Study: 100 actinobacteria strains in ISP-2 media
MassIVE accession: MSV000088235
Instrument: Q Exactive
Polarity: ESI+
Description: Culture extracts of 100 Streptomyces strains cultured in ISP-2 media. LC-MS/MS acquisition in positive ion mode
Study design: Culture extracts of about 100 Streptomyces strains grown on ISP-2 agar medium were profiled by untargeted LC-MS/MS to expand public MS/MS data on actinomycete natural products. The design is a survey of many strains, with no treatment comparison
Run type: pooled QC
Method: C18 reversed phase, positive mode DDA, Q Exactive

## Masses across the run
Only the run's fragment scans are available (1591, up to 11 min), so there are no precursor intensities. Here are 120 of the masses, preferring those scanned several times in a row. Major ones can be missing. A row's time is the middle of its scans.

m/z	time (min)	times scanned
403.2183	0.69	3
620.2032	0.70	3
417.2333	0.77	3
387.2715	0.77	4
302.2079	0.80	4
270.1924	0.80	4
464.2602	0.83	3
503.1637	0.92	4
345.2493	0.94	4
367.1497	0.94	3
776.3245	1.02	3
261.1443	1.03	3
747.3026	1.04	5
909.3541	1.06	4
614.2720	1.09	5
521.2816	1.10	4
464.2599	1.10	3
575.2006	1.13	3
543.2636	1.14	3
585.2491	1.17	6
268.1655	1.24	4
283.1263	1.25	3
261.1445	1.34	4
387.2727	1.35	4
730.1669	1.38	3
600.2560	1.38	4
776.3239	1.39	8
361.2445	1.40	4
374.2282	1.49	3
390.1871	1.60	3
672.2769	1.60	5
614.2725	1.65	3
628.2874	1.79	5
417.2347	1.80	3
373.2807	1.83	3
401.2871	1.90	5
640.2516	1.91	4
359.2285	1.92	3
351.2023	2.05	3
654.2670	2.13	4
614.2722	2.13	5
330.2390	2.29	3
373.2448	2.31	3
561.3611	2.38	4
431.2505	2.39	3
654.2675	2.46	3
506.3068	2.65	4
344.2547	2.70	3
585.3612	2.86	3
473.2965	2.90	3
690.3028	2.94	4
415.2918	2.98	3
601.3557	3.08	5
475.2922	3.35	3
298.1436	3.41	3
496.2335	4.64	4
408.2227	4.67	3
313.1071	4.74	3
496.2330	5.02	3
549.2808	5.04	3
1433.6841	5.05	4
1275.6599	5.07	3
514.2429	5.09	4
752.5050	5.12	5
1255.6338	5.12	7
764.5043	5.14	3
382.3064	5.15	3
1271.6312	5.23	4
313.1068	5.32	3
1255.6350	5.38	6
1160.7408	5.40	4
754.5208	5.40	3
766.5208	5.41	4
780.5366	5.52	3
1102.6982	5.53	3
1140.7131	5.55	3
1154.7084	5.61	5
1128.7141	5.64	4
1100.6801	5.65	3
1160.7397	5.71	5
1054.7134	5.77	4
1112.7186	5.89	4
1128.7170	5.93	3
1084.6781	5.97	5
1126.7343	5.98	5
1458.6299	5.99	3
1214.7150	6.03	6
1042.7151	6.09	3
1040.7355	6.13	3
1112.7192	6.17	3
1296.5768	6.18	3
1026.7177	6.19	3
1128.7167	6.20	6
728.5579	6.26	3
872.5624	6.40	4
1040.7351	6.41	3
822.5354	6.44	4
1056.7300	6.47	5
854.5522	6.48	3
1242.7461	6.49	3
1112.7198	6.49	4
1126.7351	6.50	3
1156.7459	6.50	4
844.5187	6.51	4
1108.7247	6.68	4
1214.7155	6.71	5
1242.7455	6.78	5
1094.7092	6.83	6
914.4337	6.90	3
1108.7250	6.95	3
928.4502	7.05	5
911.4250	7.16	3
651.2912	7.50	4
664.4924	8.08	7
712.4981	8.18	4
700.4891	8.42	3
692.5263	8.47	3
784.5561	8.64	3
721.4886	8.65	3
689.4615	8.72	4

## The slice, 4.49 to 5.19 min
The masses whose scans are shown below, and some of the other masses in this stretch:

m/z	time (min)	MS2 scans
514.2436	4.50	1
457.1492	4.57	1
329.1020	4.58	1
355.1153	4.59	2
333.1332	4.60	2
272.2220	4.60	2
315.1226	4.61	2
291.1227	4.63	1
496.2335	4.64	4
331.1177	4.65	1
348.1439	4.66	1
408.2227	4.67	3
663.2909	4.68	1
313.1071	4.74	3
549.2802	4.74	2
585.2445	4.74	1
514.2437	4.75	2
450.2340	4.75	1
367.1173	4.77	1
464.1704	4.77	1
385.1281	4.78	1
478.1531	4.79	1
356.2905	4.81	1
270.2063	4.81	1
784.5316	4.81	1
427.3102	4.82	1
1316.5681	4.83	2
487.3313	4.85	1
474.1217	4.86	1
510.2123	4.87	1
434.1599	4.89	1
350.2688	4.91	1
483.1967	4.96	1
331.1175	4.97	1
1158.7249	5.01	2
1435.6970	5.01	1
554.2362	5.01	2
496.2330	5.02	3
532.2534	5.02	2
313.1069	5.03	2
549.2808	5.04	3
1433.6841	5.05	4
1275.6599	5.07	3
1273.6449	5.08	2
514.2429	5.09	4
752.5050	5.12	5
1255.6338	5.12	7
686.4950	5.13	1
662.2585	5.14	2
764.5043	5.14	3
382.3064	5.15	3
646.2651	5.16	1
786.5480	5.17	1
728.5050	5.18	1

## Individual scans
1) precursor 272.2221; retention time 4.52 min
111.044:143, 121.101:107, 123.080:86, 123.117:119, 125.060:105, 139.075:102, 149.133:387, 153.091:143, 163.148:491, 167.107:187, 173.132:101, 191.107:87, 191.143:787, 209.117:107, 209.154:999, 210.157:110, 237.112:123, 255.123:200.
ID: C15H30NO3+; most likely C15H26O3 as [M+NH4]+. No structure assigned.
Peak assignments:
- m/z 111.044 C6H7O2+
- m/z 121.101 C9H13+
- m/z 123.080 C8H11O+
- m/z 123.117 C9H15+
- m/z 125.060 C7H9O2+
- m/z 139.075 C8H11O2+
- m/z 149.133 C11H17+
- m/z 163.148 C12H19+
- m/z 173.132 C13H17+
- m/z 191.143 C13H19O+
- m/z 209.154 C13H21O2+

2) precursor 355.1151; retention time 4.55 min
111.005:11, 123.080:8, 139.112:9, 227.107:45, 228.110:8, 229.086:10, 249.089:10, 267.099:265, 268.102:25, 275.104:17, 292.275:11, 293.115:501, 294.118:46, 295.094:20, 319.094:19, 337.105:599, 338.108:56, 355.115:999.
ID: C18H20NaO6+; most likely C18H20O6 as [M+Na]+. No structure assigned.
Peak assignments:
- m/z 227.107 C15H15O2+
- m/z 267.099 C15H16NaO3+ (C3H4O3 lost)
- m/z 293.115 C17H18NaO3+ (CH2O3 lost)
- m/z 337.105 C18H18NaO5+ (H2O lost)
- m/z 355.115 precursor

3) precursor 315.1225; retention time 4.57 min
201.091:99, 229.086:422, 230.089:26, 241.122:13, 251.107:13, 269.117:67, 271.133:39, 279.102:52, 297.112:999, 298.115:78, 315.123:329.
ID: The ion is C18H19O5+.
Peak assignments:
- m/z 201.091 C13H13O2+
- m/z 229.086 C14H13O3+ (C4H6O2 lost)
- m/z 269.117 C17H17O3+ (CH2O2 lost)
- m/z 279.102 C18H15O3+ (2 H2O lost)
- m/z 297.112 C18H17O4+ (H2O lost)
- m/z 315.123 precursor

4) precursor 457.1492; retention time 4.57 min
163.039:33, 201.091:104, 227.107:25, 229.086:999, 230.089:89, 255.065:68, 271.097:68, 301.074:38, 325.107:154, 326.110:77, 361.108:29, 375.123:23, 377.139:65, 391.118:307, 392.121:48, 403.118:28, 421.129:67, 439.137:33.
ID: Best ion formula, uncertain: C24H25O9+.
Peak assignments:
- m/z 201.091 C13H13O2+
- m/z 229.086 C14H13O3+
- m/z 255.065 C15H11O4+
- m/z 271.097 C16H15O4+
- m/z 325.107 C19H17O5+
- m/z 377.139 C23H21O5+ (CH4O4 lost)
- m/z 391.118 C23H19O6+
- m/z 421.129 C24H21O7+ (2 H2O lost)

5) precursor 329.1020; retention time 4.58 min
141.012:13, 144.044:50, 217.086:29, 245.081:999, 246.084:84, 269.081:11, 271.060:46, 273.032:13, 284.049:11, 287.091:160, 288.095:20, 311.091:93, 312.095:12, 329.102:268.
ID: C18H17O6+; most likely C18H16O6 as [M+H]+. No structure assigned.
Peak assignments:
- m/z 245.081 C14H13O4+ (C4H4O2 lost)
- m/z 271.060 C15H11O5+ (C3H6O lost)
- m/z 287.091 C16H15O5+ (C2H2O lost)
- m/z 311.091 C18H15O5+ (H2O lost)
- m/z 329.102 precursor

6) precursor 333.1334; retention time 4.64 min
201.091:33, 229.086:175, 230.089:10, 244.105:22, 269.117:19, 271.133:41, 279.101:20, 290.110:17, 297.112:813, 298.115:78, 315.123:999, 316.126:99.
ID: Elutes with scan 2, and together they fit one molecule, C18H20O6, as [M+Na]+ there and [M+H]+ here. That would make the ion C18H21O6+.
Possible structures for C18H20O6 [M+H]+ (probability):
- COc1cc(O)c2c(c1)C=CC(O)CCC(=O)C=CCCOC2=O: 0.28
- Monocillin III, CC1CC2OC2CCC=CC(=O)Cc2cc(O)cc(O)c2C(=O)O1: 0.20
- Ilyoresorcy I, CC1CC=CC(=O)CCCC(=O)Cc2cc(O)cc(O)c2C(=O)O1: 0.08
- not listed: 0.44
Peak assignments:
- m/z 229.086 C14H13O3+
- m/z 271.133 C17H19O3+ (CH2O3 lost)
- m/z 297.112 C18H17O4+ (2 H2O lost)
- m/z 315.123 C18H19O5+ (H2O lost)

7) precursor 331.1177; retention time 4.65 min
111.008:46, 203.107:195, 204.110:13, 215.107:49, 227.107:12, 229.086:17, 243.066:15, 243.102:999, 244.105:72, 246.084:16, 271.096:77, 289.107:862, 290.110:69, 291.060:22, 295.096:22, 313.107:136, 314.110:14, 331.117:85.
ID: C18H19O6+; most likely C18H18O6 as [M+H]+. No structure assigned.
Possible structures for C18H18O6 [M+H]+ (probability):
- Phaeochromycin B, CCCc1cc(O)c2c(c1-c1cc(O)cc(=O)o1)CC(O)CC2=O: 0.23
- CCCC1(O)CC(=O)c2c(Cc3cc(O)cc(=O)o3)cccc2O1: 0.11
- CC1(c2ccc(C3(C)CC(=O)OC(=O)C3)cc2)CC(=O)OC(=O)C1: 0.09
- CCc1c(O)c(C)c(O)c2c1OC1=CC(O)=C(C(C)=O)C(=O)C12C: 0.06
- not listed: 0.51
Peak assignments:
- m/z 111.008 C5H3O3+
- m/z 203.107 C13H15O2+
- m/z 215.107 C14H15O2+
- m/z 243.102 C15H15O3+ (C3H4O3 lost)
- m/z 271.096 C16H15O4+ (C2H4O2 lost)
- m/z 289.107 C16H17O5+ (C2H2O lost)
- m/z 313.107 C18H17O5+ (H2O lost)
- m/z 331.117 precursor

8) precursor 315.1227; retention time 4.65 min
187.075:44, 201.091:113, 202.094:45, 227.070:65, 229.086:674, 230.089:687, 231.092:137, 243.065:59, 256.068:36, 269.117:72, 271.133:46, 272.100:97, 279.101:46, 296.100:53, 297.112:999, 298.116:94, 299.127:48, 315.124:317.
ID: C18H19O5+; most likely C18H18O5 as [M+H]+. No structure assigned.
Peak assignments:
- m/z 187.075 C12H11O2+
- m/z 201.091 C13H13O2+
- m/z 227.070 C14H11O3+ (C4H8O2 lost)
- m/z 229.086 C14H13O3+ (C4H6O2 lost)
- m/z 243.065 C14H11O4+ (C4H8O lost)
- m/z 269.117 C17H17O3+ (CH2O2 lost)
- m/z 271.133 C17H19O3+ (CO2 lost)
- m/z 279.101 C18H15O3+ (2 H2O lost)
- m/z 297.112 C18H17O4+ (H2O lost)
- m/z 315.124 precursor

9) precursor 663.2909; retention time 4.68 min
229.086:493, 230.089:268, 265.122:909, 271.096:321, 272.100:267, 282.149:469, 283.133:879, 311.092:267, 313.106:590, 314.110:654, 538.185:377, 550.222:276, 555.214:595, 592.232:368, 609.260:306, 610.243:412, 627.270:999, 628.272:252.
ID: Best ion formula, uncertain: C36H43N2O10+.
Peak assignments:
- m/z 229.086 C14H13O3+
- m/z 230.089 C9H14N2O5+•
- m/z 265.122 C18H17O2+
- m/z 271.096 C16H15O4+
- m/z 272.100 C11H16N2O6+•
- m/z 282.149 C18H20NO2+
- m/z 283.133 C18H19O3+
- m/z 311.092 C18H15O5+
- m/z 313.106 C18H17O5+
- m/z 314.110 C13H18N2O7+•
- m/z 538.185 C29H30O10+•
- m/z 550.222 C34H32NO6+
- m/z 592.232 C36H34NO7+
- m/z 609.260 C36H37N2O7+ (3 H2O lost)
- m/z 610.243 C36H36NO8+ (2 H2O + NH3 lost)
- m/z 627.270 C36H39N2O8+ (2 H2O lost)

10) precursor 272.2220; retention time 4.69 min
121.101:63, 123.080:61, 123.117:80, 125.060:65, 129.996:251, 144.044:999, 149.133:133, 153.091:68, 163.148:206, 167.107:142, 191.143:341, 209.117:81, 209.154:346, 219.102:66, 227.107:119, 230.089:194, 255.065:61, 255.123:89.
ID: C15H30NO3+; most likely C15H26O3 as [M+NH4]+. No structure assigned.

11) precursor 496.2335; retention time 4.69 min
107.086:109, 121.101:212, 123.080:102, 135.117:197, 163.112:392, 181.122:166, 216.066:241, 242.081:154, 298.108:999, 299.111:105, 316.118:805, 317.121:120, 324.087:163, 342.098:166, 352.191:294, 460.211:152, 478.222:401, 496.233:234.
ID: The ion is C28H34NO7+.
Peak assignments:
- m/z 107.086 C8H11+
- m/z 121.101 C9H13+
- m/z 123.080 C8H11O+
- m/z 135.117 C10H15+
- m/z 163.112 C11H15O+
- m/z 181.122 C11H17O2+
- m/z 216.066 C12H10NO3+
- m/z 242.081 C14H12NO3+
- m/z 298.108 C17H16NO4+
- m/z 316.118 C17H18NO5+
- m/z 324.087 C18H14NO5+
- m/z 342.098 C18H16NO6+
- m/z 352.191 C22H26NO3+
- m/z 460.211 C28H30NO5+ (2 H2O lost)
- m/z 478.222 C28H32NO6+ (H2O lost)
- m/z 496.233 precursor

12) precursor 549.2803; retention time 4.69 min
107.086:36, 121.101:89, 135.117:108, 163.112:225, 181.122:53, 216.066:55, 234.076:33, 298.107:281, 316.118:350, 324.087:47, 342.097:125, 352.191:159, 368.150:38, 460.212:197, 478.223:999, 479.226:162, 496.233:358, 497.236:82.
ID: C28H41N2O9+; most likely C28H37NO9 as [M+NH4]+. No structure assigned.
Peak assignments:
- m/z 121.101 C9H13+
- m/z 135.117 C10H15+
- m/z 163.112 C11H15O+
- m/z 181.122 C11H17O2+
- m/z 216.066 C12H10NO3+
- m/z 298.107 C17H16NO4+
- m/z 316.118 C17H18NO5+
- m/z 352.191 C22H26NO3+
- m/z 460.212 C28H30NO5+
- m/z 478.223 C28H32NO6+
- m/z 496.233 C28H34NO7+ (2 H2O + NH3 lost)

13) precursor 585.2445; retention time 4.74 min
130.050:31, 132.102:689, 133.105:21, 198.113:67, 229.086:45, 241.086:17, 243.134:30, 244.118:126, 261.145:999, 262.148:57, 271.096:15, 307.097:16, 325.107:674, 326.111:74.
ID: Low-mass fragments fit 132.102 C6H14NO2+. Formula candidates: C30H37N2O10+, score 0.41. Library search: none.

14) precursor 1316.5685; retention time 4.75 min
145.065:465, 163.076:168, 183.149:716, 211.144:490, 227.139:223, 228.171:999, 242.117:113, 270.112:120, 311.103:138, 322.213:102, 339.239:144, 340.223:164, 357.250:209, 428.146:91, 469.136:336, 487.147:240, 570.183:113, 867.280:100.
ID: C62H82N11O21+; most likely C62H81N11O21 as [M+H]+. No structure assigned.
Peak assignments:
- m/z 145.065 C10H9O+
- m/z 163.076 C10H11O2+
- m/z 183.149 C10H19N2O+
- m/z 211.144 C11H19N2O2+
- m/z 227.139 C11H19N2O3+
- m/z 228.171 C11H22N3O2+
- m/z 242.117 C15H16NO2+
- m/z 270.112 C16H16NO3+
- m/z 322.213 C17H28N3O3+
- m/z 339.239 C17H31N4O3+
- m/z 340.223 C17H30N3O4+

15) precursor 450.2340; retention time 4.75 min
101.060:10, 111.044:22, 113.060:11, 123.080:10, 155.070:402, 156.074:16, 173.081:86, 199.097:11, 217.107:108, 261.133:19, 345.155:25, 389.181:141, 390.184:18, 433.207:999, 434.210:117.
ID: Likely 1,4,7,14,17,20-hexaoxacyclohexacosane-8,13,21,26-tetrone, O=C1CCCCC(=O)OCCOCCOC(=O)CCCCC(=O)OCCOCCO1 (C20H32O10, [M+NH4]+).
Possible structures for C20H32O10 [M+NH4]+ (probability):
- 1,4,7,14,17,20-hexaoxacyclohexacosane-8,13,21,26-tetrone, O=C1CCCCC(=O)OCCOCCOC(=O)CCCCC(=O)OCCOCCO1: 0.73
- not listed: 0.27
Peak assignments:
- m/z 155.070 C8H11O3+
- m/z 173.081 C8H13O4+
- m/z 217.107 C10H17O5+
- m/z 389.181 C18H29O9+ (C2H7NO lost)
- m/z 433.207 C20H33O10+ (NH3 lost)

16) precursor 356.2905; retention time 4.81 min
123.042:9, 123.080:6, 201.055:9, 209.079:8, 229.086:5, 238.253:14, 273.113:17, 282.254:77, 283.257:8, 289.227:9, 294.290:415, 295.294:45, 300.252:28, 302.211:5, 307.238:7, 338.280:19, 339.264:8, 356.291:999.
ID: C19H38N3O3+; most likely C19H37N3O3 as [M+H]+. No structure assigned.
Peak assignments:
- m/z 282.254 C16H32N3O+ (C3H6O2 lost)
- m/z 294.290 C18H36N3+ (CH2O3 lost)
- m/z 338.280 C19H36N3O2+ (H2O lost)
- m/z 356.291 precursor

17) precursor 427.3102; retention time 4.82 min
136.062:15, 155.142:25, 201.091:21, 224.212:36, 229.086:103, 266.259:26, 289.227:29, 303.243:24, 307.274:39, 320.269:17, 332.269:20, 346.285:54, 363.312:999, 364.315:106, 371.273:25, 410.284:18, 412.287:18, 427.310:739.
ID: Formula candidates: C22H43N4O2S+, score 0.50. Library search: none.

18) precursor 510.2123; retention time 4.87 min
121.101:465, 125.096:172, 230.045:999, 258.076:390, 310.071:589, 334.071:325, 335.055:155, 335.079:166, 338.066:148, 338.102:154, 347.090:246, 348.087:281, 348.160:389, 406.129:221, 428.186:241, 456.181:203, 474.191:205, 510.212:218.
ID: [M+H]+ of C28H31NO8; probably Hygrocin D, CCC1C=CC(O)C(C)OC(=O)C(C)=CC2C(=O)NC3=CC(=O)c4c(cc(C)c(O)c4C(=O)CC1)C32O or a near isomer. Likely class: Macrolactams.
Possible structures for C28H31NO8 [M+H]+ (probability):
- Hygrocin D, CCC1C=CC(O)C(C)OC(=O)C(C)=CC2C(=O)NC3=CC(=O)c4c(cc(C)c(O)c4C(=O)CC1)C32O: 0.25
- Hygrocin A, CCC1C=CC(O)C(C)OC(=O)C(C)=CCC(=O)NC2=CC(=O)c3c(cc(C)c(O)c3C(=O)CC1)C2=O: 0.06
- Hygrocin F, CCC1C=CC(C(C)O)OC(=O)C(C)=CC2C(=O)NC3=CC(=O)c4c(cc(C)c(O)c4C(=O)CC1)C32O: 0.06
- not listed: 0.63
Peak assignments:
- m/z 121.101 C9H13+
- m/z 125.096 C8H13O+
- m/z 230.045 C12H8NO4+
- m/z 258.076 C14H12NO4+
- m/z 310.071 C17H12NO5+
- m/z 334.071 C19H12NO5+
- m/z 335.055 C19H11O6+
- m/z 335.079 C19H13NO5+•
- m/z 338.066 C18H12NO6+
- m/z 338.102 C19H16NO5+
- m/z 348.087 C20H14NO5+
- m/z 348.160 C22H22NO3+
- m/z 406.129 C23H20NO6+
- m/z 428.186 C27H26NO4+
- m/z 456.181 C28H26NO5+ (3 H2O lost)
- m/z 474.191 C28H28NO6+ (2 H2O lost)
- m/z 510.212 precursor

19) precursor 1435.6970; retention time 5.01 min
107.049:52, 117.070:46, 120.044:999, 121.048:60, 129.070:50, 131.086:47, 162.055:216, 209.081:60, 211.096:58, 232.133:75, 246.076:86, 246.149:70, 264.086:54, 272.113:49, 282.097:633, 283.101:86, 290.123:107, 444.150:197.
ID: Low-mass fragments fit 129.070 C10H9+, 107.049 C7H7O+. No confident formula. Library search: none.

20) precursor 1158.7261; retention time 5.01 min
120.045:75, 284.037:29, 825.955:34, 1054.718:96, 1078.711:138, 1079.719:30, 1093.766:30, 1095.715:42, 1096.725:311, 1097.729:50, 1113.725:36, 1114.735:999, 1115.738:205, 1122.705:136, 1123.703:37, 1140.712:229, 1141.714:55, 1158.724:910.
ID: Precursor loses 2 H2O to 1122.705, CO2 to 1114.735. No confident formula. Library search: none.

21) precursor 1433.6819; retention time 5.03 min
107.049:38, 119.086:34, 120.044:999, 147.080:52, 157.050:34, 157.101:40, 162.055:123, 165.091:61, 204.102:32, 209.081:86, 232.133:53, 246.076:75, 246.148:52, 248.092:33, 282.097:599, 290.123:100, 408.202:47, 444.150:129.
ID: Low-mass fragments fit 165.091 C10H13O2+, 147.080 C10H11O+. No confident formula. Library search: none.

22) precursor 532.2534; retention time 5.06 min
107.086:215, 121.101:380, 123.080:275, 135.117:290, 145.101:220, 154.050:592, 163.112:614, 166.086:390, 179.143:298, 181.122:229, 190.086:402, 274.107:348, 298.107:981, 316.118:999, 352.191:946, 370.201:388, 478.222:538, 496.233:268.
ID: C28H38NO9+; most likely C28H37NO9 as [M+H]+. No structure assigned.
Peak assignments:
- m/z 107.086 C8H11+
- m/z 121.101 C9H13+
- m/z 123.080 C8H11O+
- m/z 135.117 C10H15+
- m/z 145.101 C11H13+
- m/z 154.050 C7H8NO3+
- m/z 163.112 C11H15O+
- m/z 166.086 C9H12NO2+
- m/z 179.143 C12H19O+
- m/z 181.122 C11H17O2+
- m/z 190.086 C11H12NO2+
- m/z 274.107 C15H16NO4+
- m/z 298.107 C17H16NO4+
- m/z 316.118 C17H18NO5+
- m/z 352.191 C22H26NO3+
- m/z 370.201 C22H28NO4+
- m/z 478.222 C28H32NO6+ (3 H2O lost)
- m/z 496.233 C28H34NO7+ (2 H2O lost)

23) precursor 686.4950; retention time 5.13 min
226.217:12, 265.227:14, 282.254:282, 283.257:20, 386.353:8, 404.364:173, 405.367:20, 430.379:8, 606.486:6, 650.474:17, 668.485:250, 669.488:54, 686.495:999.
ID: Precursor loses H2O to 668.485. Formula candidates: C36H68N3O9+, score 0.50. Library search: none.

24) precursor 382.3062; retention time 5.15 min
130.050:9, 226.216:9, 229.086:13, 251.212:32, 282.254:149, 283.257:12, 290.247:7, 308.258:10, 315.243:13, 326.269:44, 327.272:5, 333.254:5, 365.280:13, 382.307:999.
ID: C21H40N3O3+; most likely C21H39N3O3 as [M+H]+. No structure assigned.
Peak assignments:
- m/z 130.050 C5H8NO3+
- m/z 226.216 C14H28NO+
- m/z 251.212 C15H27N2O+
- m/z 282.254 C16H32N3O+
- m/z 290.247 C19H32NO+ (C2H8N2O2 lost)
- m/z 308.258 C19H34NO2+ (C2H6N2O lost)
- m/z 315.243 C20H31N2O+
- m/z 326.269 C19H36NO3+ (C2H4N2 lost)
- m/z 365.280 C21H37N2O3+ (NH3 lost)
- m/z 382.307 precursor

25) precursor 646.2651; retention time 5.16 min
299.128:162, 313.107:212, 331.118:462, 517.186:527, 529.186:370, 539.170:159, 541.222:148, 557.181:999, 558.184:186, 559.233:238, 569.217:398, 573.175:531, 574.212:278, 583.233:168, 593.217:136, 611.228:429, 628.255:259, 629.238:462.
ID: Best ion formula, uncertain: C36H40NO10+.
Peak assignments:
- m/z 299.128 C18H19O4+
- m/z 313.107 C18H17O5+
- m/z 331.118 C18H19O6+
- m/z 517.186 C30H29O8+
- m/z 529.186 C31H29O8+
- m/z 541.222 C33H33O7+
- m/z 557.181 C32H29O9+ (C4H11NO lost)
- m/z 559.233 C33H35O8+ (C3H5NO2 lost)
- m/z 569.217 C34H33O8+ (C2H7NO2 lost)
- m/z 573.175 C32H29O10+ (C4H11N lost)
- m/z 583.233 C35H35O8+ (CH5NO2 lost)
- m/z 593.217 C36H33O8+ (2 H2O + NH3 lost)
- m/z 611.228 C36H35O9+ (H2O + NH3 lost)
- m/z 628.255 C36H38NO9+ (H2O lost)
- m/z 629.238 C36H37O10+ (NH3 lost)

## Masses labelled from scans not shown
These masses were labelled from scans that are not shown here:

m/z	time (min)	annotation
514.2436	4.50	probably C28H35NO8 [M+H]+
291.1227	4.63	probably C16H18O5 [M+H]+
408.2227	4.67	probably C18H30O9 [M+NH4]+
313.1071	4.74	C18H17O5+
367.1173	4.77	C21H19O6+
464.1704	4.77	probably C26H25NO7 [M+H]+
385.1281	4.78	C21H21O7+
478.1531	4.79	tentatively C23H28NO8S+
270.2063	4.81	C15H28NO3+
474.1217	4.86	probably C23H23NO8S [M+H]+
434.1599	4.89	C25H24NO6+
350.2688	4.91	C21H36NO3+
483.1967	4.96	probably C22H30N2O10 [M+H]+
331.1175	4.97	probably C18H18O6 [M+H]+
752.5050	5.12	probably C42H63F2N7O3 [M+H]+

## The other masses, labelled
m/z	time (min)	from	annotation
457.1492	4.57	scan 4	tentatively C24H25O9+
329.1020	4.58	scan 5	probably C18H16O6 [M+H]+
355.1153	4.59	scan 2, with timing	probably [M+Na]+ of the molecule that gives 333.1332 (C18H20O6)
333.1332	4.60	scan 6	probably C18H20O6 [M+H]+
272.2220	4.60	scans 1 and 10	probably C15H26O3 [M+NH4]+
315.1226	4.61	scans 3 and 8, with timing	probably [M+H-H2O]+ of the molecule that gives 333.1332 (C18H20O6)
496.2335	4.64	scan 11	C28H34NO7+
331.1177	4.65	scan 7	probably C18H18O6 [M+H]+
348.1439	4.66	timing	probably [M+NH4]+ of the molecule that gives 331.1177 (C18H18O6)
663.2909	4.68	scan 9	tentatively C36H43N2O10+
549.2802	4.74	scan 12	probably C28H37NO9 [M+NH4]+
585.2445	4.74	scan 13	unassigned
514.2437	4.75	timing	probably [M+H-H2O]+ of the molecule that gives 549.2802 (C28H37NO9)
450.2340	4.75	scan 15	likely 1,4,7,14,17,20-hexaoxacyclohexacosane-8,13,21,26-tetrone, C20H32O10 [M+NH4]+, usually a lab contaminant
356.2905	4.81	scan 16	probably C19H37N3O3 [M+H]+
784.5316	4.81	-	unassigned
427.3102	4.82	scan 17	unassigned
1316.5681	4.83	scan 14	probably C62H81N11O21 [M+H]+
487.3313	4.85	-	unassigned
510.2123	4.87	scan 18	likely Hygrocin D or an isomer, C28H31NO8 [M+H]+
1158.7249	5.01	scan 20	unassigned
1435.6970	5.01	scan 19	unassigned
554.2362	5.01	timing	probably [M+Na]+ of the molecule that gives 532.2534 (C28H37NO9)
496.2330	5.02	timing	probably [M+H-2H2O]+ of the molecule that gives 532.2534 (C28H37NO9)
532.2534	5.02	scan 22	probably C28H37NO9 [M+H]+
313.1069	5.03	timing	probably [M+H-H2O]+ of the molecule that gives 331.1175 (C18H18O6)
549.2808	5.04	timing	probably [M+NH4]+ of the molecule that gives 532.2534 (C28H37NO9)
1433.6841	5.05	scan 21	unassigned
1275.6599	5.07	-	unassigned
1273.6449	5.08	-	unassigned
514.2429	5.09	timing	probably [M+H-H2O]+ of the molecule that gives 532.2534 (C28H37NO9)
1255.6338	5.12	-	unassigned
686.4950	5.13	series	probably an ethoxylated polymer, one of a series with steps of C2H4O
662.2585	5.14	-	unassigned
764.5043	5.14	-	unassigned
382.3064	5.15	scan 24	probably C21H39N3O3 [M+H]+
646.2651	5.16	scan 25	tentatively C36H40NO10+
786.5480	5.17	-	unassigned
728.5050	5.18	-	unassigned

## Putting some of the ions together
- At 4.60 min, 3 masses probably come from one molecule, C18H20O6: 333.1332 [M+H]+, 355.1153 [M+Na]+ and 315.1226 [M+H-H2O]+.
- At 4.65 min, 2 masses probably come from one molecule, C18H18O6: 331.1177 [M+H]+ and 348.1439 [M+NH4]+.
- At 4.74 min, 2 masses probably come from one molecule, C28H37NO9: 549.2802 [M+NH4]+ and 514.2437 [M+H-H2O]+.
- At 4.97 min, 2 masses probably come from one molecule, C18H18O6: 331.1175 [M+H]+ and 313.1069 [M+H-H2O]+.
- At 5.02 min, 5 masses probably come from one molecule, C28H37NO9: 532.2534 [M+H]+, 554.2362 [M+Na]+, 549.2808 [M+NH4]+, 514.2429 [M+H-H2O]+ and 496.2330 [M+H-2H2O]+.